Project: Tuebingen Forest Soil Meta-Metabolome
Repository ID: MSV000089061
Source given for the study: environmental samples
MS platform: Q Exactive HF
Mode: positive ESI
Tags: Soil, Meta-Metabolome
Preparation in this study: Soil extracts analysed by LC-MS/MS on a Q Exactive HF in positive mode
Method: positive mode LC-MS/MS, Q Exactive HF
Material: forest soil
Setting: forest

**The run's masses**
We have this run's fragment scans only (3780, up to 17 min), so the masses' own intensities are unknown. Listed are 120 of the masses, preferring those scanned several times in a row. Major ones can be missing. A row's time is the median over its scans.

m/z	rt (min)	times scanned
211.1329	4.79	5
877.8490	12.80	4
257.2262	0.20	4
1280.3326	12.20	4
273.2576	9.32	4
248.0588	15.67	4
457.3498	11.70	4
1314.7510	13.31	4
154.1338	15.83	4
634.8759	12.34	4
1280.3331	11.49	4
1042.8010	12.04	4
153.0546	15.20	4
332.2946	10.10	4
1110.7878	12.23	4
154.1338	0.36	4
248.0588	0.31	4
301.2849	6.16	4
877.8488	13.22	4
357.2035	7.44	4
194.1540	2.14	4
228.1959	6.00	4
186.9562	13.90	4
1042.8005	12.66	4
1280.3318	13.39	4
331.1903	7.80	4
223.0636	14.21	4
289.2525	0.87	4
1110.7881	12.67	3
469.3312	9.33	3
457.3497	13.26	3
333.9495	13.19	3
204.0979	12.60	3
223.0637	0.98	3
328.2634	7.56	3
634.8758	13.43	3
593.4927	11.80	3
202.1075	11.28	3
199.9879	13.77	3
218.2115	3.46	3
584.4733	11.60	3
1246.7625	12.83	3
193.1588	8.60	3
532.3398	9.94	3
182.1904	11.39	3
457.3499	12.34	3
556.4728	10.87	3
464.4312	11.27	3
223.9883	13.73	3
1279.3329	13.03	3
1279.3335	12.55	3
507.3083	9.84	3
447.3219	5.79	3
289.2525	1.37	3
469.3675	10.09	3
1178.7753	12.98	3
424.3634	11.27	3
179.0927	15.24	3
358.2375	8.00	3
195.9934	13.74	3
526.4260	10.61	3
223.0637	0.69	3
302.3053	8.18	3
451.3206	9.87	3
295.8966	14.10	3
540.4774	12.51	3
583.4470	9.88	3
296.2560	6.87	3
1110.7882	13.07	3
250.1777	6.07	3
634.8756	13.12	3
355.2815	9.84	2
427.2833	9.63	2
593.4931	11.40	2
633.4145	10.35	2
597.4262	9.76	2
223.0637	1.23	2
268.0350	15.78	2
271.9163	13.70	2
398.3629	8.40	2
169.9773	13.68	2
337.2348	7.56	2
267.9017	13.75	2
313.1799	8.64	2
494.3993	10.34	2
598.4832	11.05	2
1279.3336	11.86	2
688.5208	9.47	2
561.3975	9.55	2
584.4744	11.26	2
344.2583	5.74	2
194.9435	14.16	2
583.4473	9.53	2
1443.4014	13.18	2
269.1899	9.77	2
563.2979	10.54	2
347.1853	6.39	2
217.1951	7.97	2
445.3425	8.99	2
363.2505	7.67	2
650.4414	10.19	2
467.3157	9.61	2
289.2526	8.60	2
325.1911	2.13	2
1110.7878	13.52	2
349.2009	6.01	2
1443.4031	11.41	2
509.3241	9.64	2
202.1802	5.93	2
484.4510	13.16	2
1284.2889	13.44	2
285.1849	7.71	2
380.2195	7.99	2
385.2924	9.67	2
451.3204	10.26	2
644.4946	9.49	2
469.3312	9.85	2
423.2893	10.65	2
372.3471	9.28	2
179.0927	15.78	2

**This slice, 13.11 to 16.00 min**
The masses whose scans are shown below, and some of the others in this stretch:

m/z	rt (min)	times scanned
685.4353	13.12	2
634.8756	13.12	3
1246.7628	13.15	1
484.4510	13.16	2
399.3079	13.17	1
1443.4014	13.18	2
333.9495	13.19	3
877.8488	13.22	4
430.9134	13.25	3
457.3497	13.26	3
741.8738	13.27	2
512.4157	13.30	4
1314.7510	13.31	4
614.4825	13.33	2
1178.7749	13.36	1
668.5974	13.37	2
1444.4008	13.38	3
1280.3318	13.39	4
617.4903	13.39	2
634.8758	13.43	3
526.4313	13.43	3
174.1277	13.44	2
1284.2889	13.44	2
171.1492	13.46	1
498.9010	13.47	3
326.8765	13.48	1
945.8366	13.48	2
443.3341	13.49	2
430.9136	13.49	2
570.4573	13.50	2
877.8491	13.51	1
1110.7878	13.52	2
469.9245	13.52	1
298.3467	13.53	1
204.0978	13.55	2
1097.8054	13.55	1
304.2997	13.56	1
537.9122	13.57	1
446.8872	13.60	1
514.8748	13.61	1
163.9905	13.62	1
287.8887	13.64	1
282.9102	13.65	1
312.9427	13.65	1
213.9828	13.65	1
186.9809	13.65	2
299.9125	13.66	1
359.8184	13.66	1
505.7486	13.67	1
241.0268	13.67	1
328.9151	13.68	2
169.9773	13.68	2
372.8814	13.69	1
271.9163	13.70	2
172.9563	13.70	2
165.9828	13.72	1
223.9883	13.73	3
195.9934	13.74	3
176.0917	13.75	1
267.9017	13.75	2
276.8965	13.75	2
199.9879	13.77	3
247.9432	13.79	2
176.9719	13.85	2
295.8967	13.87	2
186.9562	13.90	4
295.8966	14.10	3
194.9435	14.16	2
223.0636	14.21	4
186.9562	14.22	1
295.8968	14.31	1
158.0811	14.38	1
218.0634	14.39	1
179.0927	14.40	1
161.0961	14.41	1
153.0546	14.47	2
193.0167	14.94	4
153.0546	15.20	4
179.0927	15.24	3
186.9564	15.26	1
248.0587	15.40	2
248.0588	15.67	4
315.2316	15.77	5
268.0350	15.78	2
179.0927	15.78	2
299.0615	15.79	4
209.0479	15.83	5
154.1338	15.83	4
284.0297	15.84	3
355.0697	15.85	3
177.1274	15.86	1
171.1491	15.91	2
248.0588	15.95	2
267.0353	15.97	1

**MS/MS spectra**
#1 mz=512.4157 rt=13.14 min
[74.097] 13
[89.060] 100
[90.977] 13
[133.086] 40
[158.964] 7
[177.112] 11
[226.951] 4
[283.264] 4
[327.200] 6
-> [M+NH4]+ of C26H54O8; a weak lead is Dodecylheptaglycol, CCCCCCCCCCCCOCCOCCOCCOCCOCCOCCOCCO or something close to it. Likely class: Organooxygen compounds.
Peak formulas, by exact mass: m/z 89.060 C4H9O2+; m/z 177.112 C8H17O4+

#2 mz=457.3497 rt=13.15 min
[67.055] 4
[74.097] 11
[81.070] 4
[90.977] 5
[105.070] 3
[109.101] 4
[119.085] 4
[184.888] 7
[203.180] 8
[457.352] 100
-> Low-mass fragments fit 119.085 C9H11+, 109.101 C8H13+, 105.070 C8H9+, 81.070 C6H9+, 74.097 C4H12N+, 67.055 C5H7+. Formula: undetermined. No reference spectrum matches.

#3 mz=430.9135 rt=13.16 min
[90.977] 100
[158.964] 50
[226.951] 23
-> Likely salt cluster ion.

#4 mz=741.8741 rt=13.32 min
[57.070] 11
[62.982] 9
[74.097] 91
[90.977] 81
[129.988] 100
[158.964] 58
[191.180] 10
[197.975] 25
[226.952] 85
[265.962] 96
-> Formula: undetermined. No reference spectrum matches.

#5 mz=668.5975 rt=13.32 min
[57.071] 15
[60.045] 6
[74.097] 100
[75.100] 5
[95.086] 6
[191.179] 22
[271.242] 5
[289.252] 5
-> Tentative formulas, best first: C44H78NO3+ 0.76. Under C44H78NO3+: assigned ions: 271.242 C20H31+, 191.179 C14H23+, 95.086 C7H11+, 57.071 C4H9+. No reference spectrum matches.

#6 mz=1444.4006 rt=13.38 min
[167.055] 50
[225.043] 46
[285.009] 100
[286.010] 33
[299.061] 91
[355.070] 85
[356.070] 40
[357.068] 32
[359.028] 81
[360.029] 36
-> Likely siloxane background ion.

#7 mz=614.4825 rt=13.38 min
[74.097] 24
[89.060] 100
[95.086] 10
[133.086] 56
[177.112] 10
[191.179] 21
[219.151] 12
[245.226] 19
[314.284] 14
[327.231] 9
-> Tentative composition C31H68NO10+. This scan alone may not settle the call.
Peak formulas, by exact mass: m/z 89.060 C4H9O2+; m/z 95.086 C7H11+; m/z 177.112 C8H17O4+; m/z 191.179 C14H23+; m/z 245.226 C18H29+; m/z 314.284 C22H36N+; m/z 327.231 C22H31O2+

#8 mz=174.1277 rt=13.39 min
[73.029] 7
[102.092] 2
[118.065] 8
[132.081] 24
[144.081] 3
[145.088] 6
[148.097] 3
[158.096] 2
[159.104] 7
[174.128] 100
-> [M+H]+ of C12H15N, probably 2,2,4-Trimethyl-1,2-dihydroquinoline, CC1=CC(C)(C)Nc2ccccc21.
Structure candidates for C12H15N [M+H]+, most likely first: 0.73 2,2,4-Trimethyl-1,2-dihydroquinoline, CC1=CC(C)(C)Nc2ccccc21; 0.27 something else
Peak formulas, by exact mass: m/z 118.065 C8H8N+ (C4H8 lost); m/z 132.081 C9H10N+ (C3H6 lost); m/z 144.081 C10H10N+ (C2H6 lost); m/z 145.088 C10H11N+•; m/z 158.096 C11H12N+ (CH4 lost); m/z 159.104 C11H13N+•; m/z 174.128 C12H16N+ (precursor)

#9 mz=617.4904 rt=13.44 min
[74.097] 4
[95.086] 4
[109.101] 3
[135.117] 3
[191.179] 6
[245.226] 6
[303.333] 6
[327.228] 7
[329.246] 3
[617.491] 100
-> Low-mass fragments fit 135.117 C10H15+, 109.101 C8H13+, 95.086 C7H11+. Formula: undetermined. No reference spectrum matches.

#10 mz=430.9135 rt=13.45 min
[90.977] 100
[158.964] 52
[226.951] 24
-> Likely salt cluster ion.

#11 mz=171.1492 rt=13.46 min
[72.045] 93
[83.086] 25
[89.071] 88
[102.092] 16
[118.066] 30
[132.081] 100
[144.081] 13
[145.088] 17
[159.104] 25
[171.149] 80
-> Ion C9H19N2O+, likely [M+H]+ of C9H18N2O; structure open.
Structure candidates for C9H18N2O [M+H]+, most likely first: 0.16 3-Cyclohexyl-1,1-dimethylurea, CN(C)C(=O)NC1CCCCC1; 0.84 something else
Peak formulas, by exact mass: m/z 72.045 C3H6NO+ (C6H13N lost); m/z 83.086 C6H11+ (C3H8N2O lost); m/z 89.071 C3H9N2O+ (C6H10 lost); m/z 102.092 C5H12NO+ (C4H7N lost); m/z 171.149 C9H19N2O+ (precursor)

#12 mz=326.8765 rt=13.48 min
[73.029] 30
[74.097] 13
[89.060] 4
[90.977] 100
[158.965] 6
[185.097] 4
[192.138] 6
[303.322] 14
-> Low-mass fragments fit 74.097 C4H12N+, 73.029 C3H5O2+. Formula: undetermined. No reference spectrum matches.

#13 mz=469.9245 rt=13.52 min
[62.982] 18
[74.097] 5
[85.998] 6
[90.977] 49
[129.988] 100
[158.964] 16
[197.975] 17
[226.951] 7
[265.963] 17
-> Likely inorganic or metal-containing ion.

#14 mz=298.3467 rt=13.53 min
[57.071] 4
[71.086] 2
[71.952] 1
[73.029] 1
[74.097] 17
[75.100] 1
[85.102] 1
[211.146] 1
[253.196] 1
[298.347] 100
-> Composition C20H44N+; not identified further. Likely class: Organonitrogen compounds.
Peak formulas, by exact mass: m/z 57.071 C4H9+; m/z 71.086 C5H11+; m/z 74.097 C4H12N+; m/z 85.102 C6H13+; m/z 298.347 C20H44N+ (precursor)

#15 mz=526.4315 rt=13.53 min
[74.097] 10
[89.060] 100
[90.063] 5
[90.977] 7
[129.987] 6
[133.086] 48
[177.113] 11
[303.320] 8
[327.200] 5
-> Ion C27H60NO8+, likely [M+NH4]+ of C27H56O8; structure open. Likely class: Organooxygen compounds.
Structure candidates for C27H56O8 [M+NH4]+, most likely first: 0.19 CCCCCCCCCCCCCOCCOCCOCCOCCOCCOCCOCCO; 0.10 CCCCCCCCCCCC(C)OCCOCCOCCOCCOCCOCCOCCO (in silico); 0.71 something else

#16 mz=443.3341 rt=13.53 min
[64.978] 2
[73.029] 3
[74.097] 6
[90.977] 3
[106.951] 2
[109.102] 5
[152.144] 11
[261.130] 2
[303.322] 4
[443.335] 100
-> Composition C23H48NaO6+; not identified further. This ion alone may not settle the call.

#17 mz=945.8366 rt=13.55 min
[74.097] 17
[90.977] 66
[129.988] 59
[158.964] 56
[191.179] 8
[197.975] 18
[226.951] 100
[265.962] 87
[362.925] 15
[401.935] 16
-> Formula: undetermined. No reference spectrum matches.

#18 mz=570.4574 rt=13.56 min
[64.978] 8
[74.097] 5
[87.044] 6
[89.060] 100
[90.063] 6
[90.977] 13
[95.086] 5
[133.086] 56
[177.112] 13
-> Ion C29H64NO9+, likely [M+NH4]+ of C29H60O9; structure open. Likely class: Organooxygen compounds.
Structure candidates for C29H60O9 [M+NH4]+, most likely first: 0.26 CCCCCCCCCCCC(C)OCCOCCOCCOCCOCCOCCOCCOCCO; 0.14 CCCCCCCCCCCCCOCCOCCOCCOCCOCCOCCOCCOCCO; 0.04 CCCCCCCCCCC(CC)OCCOCCOCCOCCOCCOCCOCCOCCO (in silico); 0.03 CCCCCCC(CCCCCC)OCCOCCOCCOCCOCCOCCOCCOCCO (in silico); 0.53 something else
Peak formulas, by exact mass: m/z 87.044 C4H7O2+; m/z 89.060 C4H9O2+; m/z 95.086 C7H11+; m/z 177.112 C8H17O4+

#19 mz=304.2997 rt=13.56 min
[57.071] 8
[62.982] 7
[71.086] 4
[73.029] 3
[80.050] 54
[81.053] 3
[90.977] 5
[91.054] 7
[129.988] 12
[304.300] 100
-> [M]+ of C21H38N: Cetylpyridinium, CCCCCCCCCCCCCCCC[n+]1ccccc1, or an isomer much like it. Likely class: Pyridines and derivatives.
Peak formulas, by exact mass: m/z 57.071 C4H9+; m/z 71.086 C5H11+; m/z 80.050 C5H6N+; m/z 91.054 C7H7+; m/z 304.300 C21H38N+ (precursor)

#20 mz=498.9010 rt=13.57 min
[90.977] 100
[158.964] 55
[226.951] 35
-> Likely salt cluster ion.

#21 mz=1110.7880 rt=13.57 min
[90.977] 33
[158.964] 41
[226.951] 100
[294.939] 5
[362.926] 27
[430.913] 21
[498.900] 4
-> Likely salt cluster ion.

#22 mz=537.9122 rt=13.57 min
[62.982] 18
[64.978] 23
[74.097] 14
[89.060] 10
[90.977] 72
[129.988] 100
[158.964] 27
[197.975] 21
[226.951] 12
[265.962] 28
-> Likely inorganic or metal-containing ion.

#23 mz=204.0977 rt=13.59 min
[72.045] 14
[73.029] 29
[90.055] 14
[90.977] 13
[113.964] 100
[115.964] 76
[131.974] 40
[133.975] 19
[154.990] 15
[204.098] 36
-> Tentative composition C7H14N3O4+. This scan alone may not settle the call. Much of the strong signal is not assigned to this ion.

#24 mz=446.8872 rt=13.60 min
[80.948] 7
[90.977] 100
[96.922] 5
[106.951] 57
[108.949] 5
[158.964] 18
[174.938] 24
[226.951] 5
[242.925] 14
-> Likely inorganic or metal-containing ion.

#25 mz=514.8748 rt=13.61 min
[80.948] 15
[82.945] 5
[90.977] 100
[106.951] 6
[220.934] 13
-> Likely inorganic or metal-containing ion.

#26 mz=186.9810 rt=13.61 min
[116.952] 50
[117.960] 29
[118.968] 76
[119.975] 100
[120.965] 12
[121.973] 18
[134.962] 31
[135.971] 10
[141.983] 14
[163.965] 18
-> Likely inorganic or metal-containing ion.

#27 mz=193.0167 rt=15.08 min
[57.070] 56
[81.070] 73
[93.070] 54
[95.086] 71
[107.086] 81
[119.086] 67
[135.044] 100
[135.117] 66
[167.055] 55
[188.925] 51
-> Formula: undetermined. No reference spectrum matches.

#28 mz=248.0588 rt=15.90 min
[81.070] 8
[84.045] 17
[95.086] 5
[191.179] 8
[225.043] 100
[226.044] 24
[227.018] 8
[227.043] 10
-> Likely siloxane background ion.

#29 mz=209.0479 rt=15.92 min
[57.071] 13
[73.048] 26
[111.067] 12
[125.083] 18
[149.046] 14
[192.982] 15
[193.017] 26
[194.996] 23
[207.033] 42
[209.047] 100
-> Low-mass fragments fit 149.046 C6H5N4O+, 111.067 C4H7N4+. Formula: undetermined. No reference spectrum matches.

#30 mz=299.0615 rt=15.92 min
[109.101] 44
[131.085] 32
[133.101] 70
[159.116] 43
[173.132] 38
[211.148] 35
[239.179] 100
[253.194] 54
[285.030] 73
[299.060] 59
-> Formula: undetermined. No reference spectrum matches.

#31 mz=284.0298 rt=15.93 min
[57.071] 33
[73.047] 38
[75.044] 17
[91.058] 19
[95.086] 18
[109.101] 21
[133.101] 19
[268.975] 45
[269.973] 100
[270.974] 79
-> Low-mass fragments fit 75.044 C3H7O2+. Formula: undetermined. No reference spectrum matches.

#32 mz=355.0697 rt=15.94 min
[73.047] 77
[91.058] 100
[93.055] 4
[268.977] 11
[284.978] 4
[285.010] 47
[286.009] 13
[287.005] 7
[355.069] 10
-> Likely siloxane background ion.

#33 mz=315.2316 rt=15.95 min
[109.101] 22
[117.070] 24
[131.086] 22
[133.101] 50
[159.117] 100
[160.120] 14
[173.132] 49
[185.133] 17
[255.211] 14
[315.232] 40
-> [M+H]+ of C21H30O2; a weak lead is Methyl dehydroabietate, COC(=O)C1(C)CCCC2(C)c3ccc(C(C)C)cc3CCC12 or something close to it.
Structure candidates for C21H30O2 [M+H]+, most likely first: 0.29 Methyl dehydroabietate, COC(=O)C1(C)CCCC2(C)c3ccc(C(C)C)cc3CCC12; 0.71 something else
Peak formulas, by exact mass: m/z 109.101 C8H13+; m/z 117.070 C9H9+; m/z 131.086 C10H11+; m/z 159.117 C12H15+; m/z 173.132 C13H17+; m/z 185.133 C14H17+; m/z 255.211 C19H27+ (C2H4O2 lost); m/z 315.232 C21H31O2+ (precursor)

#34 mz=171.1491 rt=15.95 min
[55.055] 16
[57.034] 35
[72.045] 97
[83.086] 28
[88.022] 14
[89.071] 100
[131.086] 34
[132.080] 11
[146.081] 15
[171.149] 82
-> Ion C9H19N2O+, likely [M+H]+ of C9H18N2O; structure open.
Peak formulas, by exact mass: m/z 55.055 C4H7+; m/z 57.034 C3H5O+; m/z 72.045 C3H6NO+ (C6H13N lost); m/z 83.086 C6H11+ (C3H8N2O lost); m/z 89.071 C3H9N2O+ (C6H10 lost); m/z 171.149 C9H19N2O+ (precursor)

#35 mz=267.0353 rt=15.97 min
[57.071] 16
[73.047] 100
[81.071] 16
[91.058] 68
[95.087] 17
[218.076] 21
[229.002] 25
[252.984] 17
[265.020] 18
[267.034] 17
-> Formula: undetermined. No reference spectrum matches.

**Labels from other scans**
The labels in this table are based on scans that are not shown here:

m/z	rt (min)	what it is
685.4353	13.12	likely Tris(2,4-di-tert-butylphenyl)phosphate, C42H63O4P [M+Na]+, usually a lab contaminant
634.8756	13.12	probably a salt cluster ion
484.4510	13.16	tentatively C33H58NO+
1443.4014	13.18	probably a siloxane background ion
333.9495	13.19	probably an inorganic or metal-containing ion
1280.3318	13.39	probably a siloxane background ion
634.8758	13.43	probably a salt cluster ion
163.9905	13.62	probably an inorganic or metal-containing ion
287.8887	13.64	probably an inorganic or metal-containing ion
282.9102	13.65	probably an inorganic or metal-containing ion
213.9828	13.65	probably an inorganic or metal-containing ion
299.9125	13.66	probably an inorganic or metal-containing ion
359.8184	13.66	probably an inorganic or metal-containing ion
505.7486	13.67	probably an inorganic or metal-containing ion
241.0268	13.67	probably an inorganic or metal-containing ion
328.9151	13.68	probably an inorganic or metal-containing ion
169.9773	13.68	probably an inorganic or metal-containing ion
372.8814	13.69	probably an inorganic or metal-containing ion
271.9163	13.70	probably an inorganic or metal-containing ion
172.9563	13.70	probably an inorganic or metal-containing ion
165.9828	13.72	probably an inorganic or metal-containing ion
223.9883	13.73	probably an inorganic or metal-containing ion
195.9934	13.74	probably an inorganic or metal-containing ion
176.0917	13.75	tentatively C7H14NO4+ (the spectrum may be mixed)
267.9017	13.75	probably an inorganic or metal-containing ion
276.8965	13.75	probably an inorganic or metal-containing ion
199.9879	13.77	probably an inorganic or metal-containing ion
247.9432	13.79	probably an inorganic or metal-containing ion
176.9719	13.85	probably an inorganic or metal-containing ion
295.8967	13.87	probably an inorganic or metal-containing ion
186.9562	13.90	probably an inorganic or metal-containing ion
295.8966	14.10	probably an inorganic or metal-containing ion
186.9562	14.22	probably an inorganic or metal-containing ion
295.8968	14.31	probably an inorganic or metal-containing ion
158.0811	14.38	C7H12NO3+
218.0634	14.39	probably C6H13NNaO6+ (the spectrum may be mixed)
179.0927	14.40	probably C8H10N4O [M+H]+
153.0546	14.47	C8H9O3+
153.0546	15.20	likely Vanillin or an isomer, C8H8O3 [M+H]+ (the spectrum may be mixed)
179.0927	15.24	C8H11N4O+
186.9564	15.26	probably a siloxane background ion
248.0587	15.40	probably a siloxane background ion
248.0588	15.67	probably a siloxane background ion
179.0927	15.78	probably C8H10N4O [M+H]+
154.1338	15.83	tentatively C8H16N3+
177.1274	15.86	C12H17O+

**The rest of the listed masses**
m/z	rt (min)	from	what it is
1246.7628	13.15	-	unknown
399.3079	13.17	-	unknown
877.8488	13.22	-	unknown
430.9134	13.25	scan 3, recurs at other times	probably a salt cluster ion (perhaps background, or a peak's tail)
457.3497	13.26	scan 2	unknown
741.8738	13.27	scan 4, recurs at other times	unknown (perhaps background, or a peak's tail)
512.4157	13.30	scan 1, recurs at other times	tentatively Dodecylheptaglycol or an isomer, C26H54O8 [M+NH4]+, usually a lab contaminant (perhaps background, or a peak's tail)
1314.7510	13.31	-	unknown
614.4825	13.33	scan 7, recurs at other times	tentatively C31H68NO10+ (perhaps background, or a peak's tail)
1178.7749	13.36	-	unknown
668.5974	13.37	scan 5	unknown
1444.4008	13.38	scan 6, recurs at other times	probably a siloxane background ion (perhaps background, or a peak's tail)
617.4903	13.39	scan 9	unknown
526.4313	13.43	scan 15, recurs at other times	probably C27H56O8 [M+NH4]+ (perhaps background, or a peak's tail)
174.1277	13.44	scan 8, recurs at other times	likely 2,2,4-Trimethyl-1,2-dihydroquinoline, C12H15N [M+H]+, usually a lab contaminant (perhaps background, or a peak's tail)
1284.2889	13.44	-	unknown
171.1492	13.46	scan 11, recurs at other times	probably C9H18N2O [M+H]+ (perhaps background, or a peak's tail)
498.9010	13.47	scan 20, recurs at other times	probably a salt cluster ion (perhaps background, or a peak's tail)
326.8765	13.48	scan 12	unknown
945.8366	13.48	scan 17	unknown
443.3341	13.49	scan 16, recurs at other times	probably C23H48NaO6+ (perhaps background, or a peak's tail)
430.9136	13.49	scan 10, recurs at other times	probably a salt cluster ion (perhaps background, or a peak's tail)
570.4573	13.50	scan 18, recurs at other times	probably C29H60O9 [M+NH4]+ (perhaps background, or a peak's tail)
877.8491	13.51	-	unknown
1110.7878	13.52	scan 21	probably a salt cluster ion
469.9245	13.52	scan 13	probably an inorganic or metal-containing ion
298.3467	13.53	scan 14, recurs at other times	C20H44N+ (perhaps background, or a peak's tail)
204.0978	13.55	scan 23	tentatively C7H14N3O4+ (the spectrum may be mixed)
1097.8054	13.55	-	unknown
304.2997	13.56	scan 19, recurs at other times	Cetylpyridinium or an isomer, C21H38N [M]+, usually a lab contaminant (perhaps background, or a peak's tail)
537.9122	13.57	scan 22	probably an inorganic or metal-containing ion
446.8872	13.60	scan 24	probably an inorganic or metal-containing ion
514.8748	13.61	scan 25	probably an inorganic or metal-containing ion
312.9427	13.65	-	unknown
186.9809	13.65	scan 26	probably an inorganic or metal-containing ion
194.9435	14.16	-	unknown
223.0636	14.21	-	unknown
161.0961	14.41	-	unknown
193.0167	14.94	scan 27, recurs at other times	unknown (perhaps background, or a peak's tail)
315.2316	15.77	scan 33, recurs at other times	tentatively Methyl dehydroabietate or an isomer, C21H30O2 [M+H]+ (perhaps background, or a peak's tail)
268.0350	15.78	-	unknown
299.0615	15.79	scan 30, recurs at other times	unknown (perhaps background, or a peak's tail)
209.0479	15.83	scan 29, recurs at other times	unknown (perhaps background, or a peak's tail)
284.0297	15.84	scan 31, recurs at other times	unknown (perhaps background, or a peak's tail)
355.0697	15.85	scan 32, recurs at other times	probably a siloxane background ion (perhaps background, or a peak's tail)
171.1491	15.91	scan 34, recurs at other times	probably C9H18N2O [M+H]+ (perhaps background, or a peak's tail)
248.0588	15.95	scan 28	probably a siloxane background ion
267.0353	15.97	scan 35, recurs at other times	unknown (perhaps background, or a peak's tail)